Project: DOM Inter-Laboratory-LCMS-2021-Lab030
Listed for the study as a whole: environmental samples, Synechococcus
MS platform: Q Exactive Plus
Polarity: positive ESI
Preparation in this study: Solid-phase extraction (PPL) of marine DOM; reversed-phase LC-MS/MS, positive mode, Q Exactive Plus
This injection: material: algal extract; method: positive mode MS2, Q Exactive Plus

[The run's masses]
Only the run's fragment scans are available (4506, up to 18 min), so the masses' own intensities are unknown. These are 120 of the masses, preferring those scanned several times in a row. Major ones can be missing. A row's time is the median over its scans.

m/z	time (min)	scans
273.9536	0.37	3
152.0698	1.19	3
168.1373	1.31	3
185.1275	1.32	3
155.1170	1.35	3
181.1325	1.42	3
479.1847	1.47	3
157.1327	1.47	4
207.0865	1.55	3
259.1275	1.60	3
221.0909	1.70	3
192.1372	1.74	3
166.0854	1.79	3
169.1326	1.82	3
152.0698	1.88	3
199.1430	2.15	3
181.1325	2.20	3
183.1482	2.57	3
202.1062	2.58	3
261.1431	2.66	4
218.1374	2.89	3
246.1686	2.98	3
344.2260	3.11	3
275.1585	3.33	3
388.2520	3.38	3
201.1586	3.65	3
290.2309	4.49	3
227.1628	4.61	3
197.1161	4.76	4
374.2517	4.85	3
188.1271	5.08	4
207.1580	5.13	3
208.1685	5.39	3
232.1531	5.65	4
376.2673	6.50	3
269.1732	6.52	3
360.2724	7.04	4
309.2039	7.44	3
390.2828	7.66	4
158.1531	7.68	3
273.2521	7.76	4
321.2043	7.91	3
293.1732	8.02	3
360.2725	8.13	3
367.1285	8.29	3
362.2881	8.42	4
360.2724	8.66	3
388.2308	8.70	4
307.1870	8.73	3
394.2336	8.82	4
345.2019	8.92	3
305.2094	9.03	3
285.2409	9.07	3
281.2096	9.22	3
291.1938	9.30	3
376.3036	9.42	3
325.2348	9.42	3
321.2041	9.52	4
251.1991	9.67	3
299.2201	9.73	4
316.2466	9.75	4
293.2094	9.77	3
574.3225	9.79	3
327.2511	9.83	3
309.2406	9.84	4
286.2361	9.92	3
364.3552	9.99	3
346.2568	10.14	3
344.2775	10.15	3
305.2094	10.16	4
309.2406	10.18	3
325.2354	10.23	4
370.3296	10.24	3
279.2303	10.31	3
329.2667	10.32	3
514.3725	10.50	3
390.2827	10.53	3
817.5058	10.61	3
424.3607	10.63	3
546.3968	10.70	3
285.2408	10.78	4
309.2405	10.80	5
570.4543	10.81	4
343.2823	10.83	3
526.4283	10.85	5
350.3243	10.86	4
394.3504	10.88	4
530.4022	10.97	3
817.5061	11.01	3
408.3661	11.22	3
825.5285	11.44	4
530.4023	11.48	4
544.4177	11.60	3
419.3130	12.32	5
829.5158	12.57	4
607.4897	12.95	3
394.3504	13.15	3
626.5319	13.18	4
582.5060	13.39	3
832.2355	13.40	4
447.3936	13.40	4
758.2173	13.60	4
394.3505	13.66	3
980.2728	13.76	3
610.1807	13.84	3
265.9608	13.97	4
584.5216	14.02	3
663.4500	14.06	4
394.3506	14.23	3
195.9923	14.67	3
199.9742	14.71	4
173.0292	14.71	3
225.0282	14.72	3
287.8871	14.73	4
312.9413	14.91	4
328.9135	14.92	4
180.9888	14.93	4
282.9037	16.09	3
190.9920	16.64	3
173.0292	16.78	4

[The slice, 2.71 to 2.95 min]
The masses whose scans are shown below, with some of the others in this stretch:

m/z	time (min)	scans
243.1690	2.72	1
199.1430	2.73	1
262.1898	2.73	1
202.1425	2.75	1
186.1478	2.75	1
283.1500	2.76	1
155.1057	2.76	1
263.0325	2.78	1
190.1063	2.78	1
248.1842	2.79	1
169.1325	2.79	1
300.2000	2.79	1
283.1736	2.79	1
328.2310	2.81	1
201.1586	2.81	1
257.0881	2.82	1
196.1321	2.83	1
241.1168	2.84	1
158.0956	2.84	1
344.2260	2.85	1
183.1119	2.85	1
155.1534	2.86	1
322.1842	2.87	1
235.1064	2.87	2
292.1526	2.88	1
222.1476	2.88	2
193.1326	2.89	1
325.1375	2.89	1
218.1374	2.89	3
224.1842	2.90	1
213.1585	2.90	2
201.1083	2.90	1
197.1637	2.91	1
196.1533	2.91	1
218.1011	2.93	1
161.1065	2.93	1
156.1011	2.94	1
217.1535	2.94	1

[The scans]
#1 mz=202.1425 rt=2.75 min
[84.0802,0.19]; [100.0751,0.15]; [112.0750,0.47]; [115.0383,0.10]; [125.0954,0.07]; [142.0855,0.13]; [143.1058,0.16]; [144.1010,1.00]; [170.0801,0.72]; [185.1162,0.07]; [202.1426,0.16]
Ion formula C10H20NO3+; adduct and structure open. (p = 1.00)

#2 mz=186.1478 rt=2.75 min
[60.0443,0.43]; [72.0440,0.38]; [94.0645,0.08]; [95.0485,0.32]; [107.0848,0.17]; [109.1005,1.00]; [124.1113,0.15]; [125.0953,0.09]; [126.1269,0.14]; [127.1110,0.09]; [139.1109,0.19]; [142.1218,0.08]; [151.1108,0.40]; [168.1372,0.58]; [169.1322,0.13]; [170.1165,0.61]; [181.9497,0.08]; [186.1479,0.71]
Ion formula C10H20NO2+; adduct and structure open. (p = 1.00)

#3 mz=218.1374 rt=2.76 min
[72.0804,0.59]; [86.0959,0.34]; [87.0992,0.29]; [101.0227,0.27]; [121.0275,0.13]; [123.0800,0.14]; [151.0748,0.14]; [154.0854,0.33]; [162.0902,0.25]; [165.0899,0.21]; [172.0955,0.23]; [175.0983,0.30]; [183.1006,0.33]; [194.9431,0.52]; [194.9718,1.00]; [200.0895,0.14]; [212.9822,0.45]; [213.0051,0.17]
Neutral losses: H2O + NH3 to 183.1006, C2H6O to 172.0955, C5H8O4 to 86.0959, C6H10O4 to 72.0804. Tentative composition C10H20NO4+.

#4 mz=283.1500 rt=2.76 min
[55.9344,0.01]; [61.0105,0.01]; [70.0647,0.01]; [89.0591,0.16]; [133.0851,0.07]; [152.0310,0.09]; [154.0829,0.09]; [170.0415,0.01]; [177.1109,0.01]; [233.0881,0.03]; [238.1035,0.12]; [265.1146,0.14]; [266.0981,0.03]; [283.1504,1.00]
Small ions: 133.0851 C6H13O3+, 89.0591 C4H9O2+, 70.0647 C4H8N+.

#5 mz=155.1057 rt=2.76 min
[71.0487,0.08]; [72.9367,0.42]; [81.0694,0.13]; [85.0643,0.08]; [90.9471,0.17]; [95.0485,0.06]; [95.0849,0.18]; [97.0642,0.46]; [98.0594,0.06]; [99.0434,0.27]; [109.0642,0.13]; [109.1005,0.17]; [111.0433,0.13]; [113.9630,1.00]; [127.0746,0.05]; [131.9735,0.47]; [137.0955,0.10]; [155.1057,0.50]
Neutral losses: CH2O2 to 109.1005, C2H6O to 109.0642, C4H8 to 99.0434, C2H4O2 to 95.0849. Likely formula C9H14O2 ([M+H]+, ion C9H15O2+). Some main peaks are unassigned, so the spectrum may be mixed.

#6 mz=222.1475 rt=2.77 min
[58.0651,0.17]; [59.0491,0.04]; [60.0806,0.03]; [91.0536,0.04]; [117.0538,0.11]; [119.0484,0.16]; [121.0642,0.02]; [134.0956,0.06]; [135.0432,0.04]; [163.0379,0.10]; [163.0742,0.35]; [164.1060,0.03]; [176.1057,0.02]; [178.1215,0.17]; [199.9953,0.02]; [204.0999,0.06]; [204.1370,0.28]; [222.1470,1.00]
Ion formula C13H20NO2+; adduct and structure open. (p = 0.98)

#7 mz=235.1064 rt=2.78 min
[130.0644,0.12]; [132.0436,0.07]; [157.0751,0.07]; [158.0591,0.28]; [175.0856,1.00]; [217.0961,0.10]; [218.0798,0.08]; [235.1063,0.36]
Likely formula C12H14N2O3 ([M+H]+, ion C12H15N2O3+). (p = 0.93).
Candidates for C12H14N2O3 [M+H]+, with the chance of each:
  0.15 COC(=O)C(N)CC1C(=O)Nc2ccccc21 (in silico)
  0.05 COC(=O)CC1c2ccccc2NC(=O)C1N
  0.05 COC(=O)C1CC2c3ccccc3NOC2N1
  0.05 COC(=O)C1CC2(O)c3ccccc3NC2N1
  0.70 other

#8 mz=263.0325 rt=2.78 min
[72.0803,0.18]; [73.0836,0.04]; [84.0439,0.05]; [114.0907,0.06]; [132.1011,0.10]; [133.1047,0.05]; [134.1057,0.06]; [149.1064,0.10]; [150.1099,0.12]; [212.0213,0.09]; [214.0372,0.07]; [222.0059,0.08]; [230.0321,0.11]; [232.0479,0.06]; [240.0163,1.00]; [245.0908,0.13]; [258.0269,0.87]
Small ions: 72.0803 C4H10N+.

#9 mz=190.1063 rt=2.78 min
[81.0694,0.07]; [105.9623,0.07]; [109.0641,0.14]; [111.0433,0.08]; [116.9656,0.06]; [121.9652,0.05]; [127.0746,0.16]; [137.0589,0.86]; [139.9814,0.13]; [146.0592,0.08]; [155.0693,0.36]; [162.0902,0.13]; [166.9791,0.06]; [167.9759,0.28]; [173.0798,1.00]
Likely formula C8H12O4 ([M+NH4]+, ion C8H16NO4+). (p = 0.94)

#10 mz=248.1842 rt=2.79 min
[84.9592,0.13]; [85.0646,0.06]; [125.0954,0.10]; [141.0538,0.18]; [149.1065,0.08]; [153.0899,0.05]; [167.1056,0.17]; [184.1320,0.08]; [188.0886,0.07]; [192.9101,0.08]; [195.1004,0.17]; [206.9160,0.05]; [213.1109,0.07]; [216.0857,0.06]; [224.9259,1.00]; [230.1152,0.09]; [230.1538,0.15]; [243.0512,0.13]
Tentative composition C12H26NO4+. The call may need more than this one scan.

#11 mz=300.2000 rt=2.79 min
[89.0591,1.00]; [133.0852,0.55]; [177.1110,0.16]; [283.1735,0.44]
[M+NH4]+ of C12H26O7: Hexaethylene glycol, OCCOCCOCCOCCOCCOCCO. (p = 0.95). Likely class: Organooxygen compounds.
Candidates for C12H26O7 [M+NH4]+, with the chance of each:
  0.95 Hexaethylene glycol, OCCOCCOCCOCCOCCOCCO
  0.05 other

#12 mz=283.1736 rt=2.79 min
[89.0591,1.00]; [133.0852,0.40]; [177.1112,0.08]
Appears at about the same time as scan 11, and together they fit one molecule, C12H26O7, as [M+NH4]+ there and [M+H]+ here. Level 2: Hexaethylene glycol | C12H26O7 | [M+H]+ | O(CCO)CCOCCOCCOCCOCCO. Class: Organooxygen compounds.

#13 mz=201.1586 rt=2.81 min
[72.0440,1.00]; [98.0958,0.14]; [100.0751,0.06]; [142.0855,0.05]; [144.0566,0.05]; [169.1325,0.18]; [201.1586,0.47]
Ion formula C10H21N2O2+; adduct and structure open. (p = 0.99)

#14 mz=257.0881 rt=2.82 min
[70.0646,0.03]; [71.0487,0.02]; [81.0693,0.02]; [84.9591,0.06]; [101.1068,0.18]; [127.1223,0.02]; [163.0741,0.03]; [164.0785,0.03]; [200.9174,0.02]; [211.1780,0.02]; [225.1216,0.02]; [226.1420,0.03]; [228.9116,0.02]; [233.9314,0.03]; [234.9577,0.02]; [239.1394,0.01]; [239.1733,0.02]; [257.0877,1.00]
Comes out with scan 7, and together they fit one molecule, C12H14N2O3, as [M+H]+ there and [M+Na]+ here. So this ion is probably C12H14N2NaO3+.

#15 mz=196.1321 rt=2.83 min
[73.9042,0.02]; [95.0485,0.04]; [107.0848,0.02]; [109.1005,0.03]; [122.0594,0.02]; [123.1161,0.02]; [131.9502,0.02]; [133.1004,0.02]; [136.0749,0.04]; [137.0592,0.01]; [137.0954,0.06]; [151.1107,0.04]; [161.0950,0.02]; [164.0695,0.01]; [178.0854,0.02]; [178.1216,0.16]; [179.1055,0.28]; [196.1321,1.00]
Ion formula C11H18NO2+; adduct and structure open. (p = 0.96)

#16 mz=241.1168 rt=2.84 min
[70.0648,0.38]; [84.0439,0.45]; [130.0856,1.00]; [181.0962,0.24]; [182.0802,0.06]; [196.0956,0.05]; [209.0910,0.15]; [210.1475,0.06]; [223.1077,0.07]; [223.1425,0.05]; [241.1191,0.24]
Ion formula C11H17N2O4+; adduct and structure open. (p = 1.00). Likely class: Carboxylic acids and derivatives.
Candidates for C11H16N2O4 [M+H]+, with the chance of each:
  0.13 COC(=O)C1CCCN1C(=O)C1CCC(=O)N1 (in silico)
  0.87 other

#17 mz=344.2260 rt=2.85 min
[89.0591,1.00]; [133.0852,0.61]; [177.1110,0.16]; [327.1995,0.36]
[M+NH4]+ of C14H30O8: heptaethylene glycol, OCCOCCOCCOCCOCCOCCOCCO. (p = 0.96). Likely class: Organooxygen compounds.
Candidates for C14H30O8 [M+NH4]+, with the chance of each:
  0.96 heptaethylene glycol, OCCOCCOCCOCCOCCOCCOCCO
  0.04 other

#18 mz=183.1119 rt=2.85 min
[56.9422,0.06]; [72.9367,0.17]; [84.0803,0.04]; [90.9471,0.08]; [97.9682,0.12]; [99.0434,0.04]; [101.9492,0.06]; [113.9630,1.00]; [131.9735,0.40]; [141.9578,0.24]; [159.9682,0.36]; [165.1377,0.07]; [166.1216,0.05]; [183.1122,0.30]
Likely inorganic or metal-containing ion. (p = 0.80)

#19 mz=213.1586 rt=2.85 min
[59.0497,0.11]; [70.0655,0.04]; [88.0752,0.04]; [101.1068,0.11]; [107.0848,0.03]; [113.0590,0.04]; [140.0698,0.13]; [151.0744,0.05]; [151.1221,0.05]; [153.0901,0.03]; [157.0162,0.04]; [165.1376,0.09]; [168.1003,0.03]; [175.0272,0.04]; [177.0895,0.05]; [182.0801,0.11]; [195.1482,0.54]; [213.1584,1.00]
Neutral losses: H2O to 195.1482. Likely formula C11H20N2O2 ([M+H]+, ion C11H21N2O2+). (p = 0.72)

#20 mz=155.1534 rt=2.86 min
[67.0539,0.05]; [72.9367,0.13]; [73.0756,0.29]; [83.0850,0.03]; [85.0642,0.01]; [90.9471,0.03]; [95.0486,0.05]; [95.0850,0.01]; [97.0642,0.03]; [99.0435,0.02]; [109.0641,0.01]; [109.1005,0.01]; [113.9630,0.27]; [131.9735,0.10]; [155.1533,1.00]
Ion formula C9H19N2+; adduct and structure open. A better scan would help confirm this.

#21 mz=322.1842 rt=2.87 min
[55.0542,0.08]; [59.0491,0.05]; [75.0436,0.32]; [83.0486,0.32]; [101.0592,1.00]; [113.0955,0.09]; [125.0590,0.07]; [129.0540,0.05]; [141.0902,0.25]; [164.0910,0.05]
Likely formula C14H24O7 ([M+NH4]+, ion C14H28NO7+). (p = 0.97)

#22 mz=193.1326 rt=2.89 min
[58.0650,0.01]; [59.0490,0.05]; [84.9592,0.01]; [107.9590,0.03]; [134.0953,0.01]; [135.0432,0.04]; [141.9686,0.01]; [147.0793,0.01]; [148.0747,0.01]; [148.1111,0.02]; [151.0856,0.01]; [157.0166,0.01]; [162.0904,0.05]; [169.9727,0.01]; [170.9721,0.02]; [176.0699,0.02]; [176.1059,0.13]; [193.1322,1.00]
Ion formula C11H17N2O+; adduct and structure open. (p = 0.99)

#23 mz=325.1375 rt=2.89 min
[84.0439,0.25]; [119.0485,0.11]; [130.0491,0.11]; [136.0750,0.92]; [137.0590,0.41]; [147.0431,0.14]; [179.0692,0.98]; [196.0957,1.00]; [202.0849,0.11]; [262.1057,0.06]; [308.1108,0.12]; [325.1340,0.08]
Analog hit: Glutamyltyrosine | NC(CCC(=O)NC(Cc1ccc(O)cc1)C(=O)O)C(=O)O | [M+H]+ | delta +14.0157 | +CH2. So [M+H]+ of C15H20N2O6. Reads as one more CH2 (methylated form or homolog).

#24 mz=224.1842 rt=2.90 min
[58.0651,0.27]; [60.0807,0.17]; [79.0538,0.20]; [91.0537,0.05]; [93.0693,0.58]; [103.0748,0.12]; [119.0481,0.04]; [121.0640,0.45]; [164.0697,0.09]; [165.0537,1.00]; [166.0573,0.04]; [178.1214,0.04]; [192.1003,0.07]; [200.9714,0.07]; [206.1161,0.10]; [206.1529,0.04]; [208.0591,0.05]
Tentative composition C10H26NO4+.

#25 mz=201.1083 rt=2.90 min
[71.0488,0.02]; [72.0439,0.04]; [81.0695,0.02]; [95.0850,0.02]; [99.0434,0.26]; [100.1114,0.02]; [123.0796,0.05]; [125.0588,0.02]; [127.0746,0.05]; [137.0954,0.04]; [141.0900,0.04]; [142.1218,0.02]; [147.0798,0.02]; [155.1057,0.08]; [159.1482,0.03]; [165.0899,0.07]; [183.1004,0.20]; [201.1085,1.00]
Ion formula C8H18NaO4+; adduct and structure open. This ion alone may not settle the call.

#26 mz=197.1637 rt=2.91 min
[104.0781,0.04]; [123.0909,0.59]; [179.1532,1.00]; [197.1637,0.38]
Ion formula C11H21N2O+; adduct and structure open. (p = 1.00)

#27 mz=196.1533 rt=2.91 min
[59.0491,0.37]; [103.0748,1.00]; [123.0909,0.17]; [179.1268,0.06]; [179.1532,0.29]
Likely formula C8H18O4 ([M+NH4]+, ion C8H22NO4+). (p = 0.99). Likely class: Organooxygen compounds.
Candidates for C8H18O4 [M+NH4]+, with the chance of each:
  0.12 2-(2-(2-ethoxyethoxy)ethoxy)ethanol, COCCOCCOCCOC
  0.07 1-[2-(2-hydroxypropoxy)ethoxy]propan-2-ol, CC(O)COCCOCC(C)O
  0.81 other

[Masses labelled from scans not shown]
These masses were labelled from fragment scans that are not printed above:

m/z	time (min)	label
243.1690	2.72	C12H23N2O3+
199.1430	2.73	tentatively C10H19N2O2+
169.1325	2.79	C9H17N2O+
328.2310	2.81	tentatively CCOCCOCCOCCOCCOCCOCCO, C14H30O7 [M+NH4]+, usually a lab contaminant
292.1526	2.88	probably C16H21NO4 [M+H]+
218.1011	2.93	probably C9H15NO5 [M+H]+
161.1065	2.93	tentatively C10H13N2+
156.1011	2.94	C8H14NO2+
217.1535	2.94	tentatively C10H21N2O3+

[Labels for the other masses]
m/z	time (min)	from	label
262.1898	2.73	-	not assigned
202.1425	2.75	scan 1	C10H20NO3+
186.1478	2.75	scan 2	C10H20NO2+
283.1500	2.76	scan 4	not assigned
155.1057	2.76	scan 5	probably C9H14O2 [M+H]+ (the spectrum may be mixed)
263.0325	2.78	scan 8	not assigned
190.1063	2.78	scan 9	probably C8H12O4 [M+NH4]+
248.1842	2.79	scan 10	tentatively C12H26NO4+
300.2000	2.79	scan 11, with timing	probably [M+NH4]+ of the molecule that gives 283.1736 (putatively Hexaethylene glycol), usually a lab contaminant
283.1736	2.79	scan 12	putatively Hexaethylene glycol, C12H26O7 [M+H]+, usually a lab contaminant
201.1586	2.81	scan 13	C10H21N2O2+
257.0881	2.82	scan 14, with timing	probably [M+Na]+ of the molecule that gives 235.1064 (C12H14N2O3)
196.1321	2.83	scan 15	C11H18NO2+
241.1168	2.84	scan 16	C11H17N2O4+
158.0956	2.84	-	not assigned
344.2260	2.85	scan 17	heptaethylene glycol, C14H30O8 [M+NH4]+, usually a lab contaminant
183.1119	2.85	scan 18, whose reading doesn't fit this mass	not assigned
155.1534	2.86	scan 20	probably C9H19N2+
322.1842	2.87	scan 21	probably C14H24O7 [M+NH4]+
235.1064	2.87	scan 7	probably C12H14N2O3 [M+H]+
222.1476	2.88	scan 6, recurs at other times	C13H20NO2+ (perhaps background, or a peak's tail)
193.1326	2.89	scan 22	C11H17N2O+
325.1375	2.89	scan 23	probably C15H20N2O6 [M+H]+
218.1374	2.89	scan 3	tentatively C10H20NO4+
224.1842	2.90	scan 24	tentatively C10H26NO4+
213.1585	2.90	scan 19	probably C11H20N2O2 [M+H]+
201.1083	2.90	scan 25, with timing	probably [M+Na]+ of the molecule that gives 196.1533 (C8H18O4)
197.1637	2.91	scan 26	C11H21N2O+
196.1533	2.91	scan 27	probably C8H18O4 [M+NH4]+

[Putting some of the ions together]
- At 2.79 min, 2 masses probably come from one molecule, putatively Hexaethylene glycol (C12H26O7), usually a lab contaminant: 283.1736 [M+H]+ and 300.2000 [M+NH4]+.
- At 2.87 min, 2 masses probably come from one molecule, C12H14N2O3: 235.1064 [M+H]+ and 257.0881 [M+Na]+.
- At 2.91 min, 2 masses probably come from one molecule, C8H18O4: 196.1533 [M+NH4]+ and 201.1083 [M+Na]+.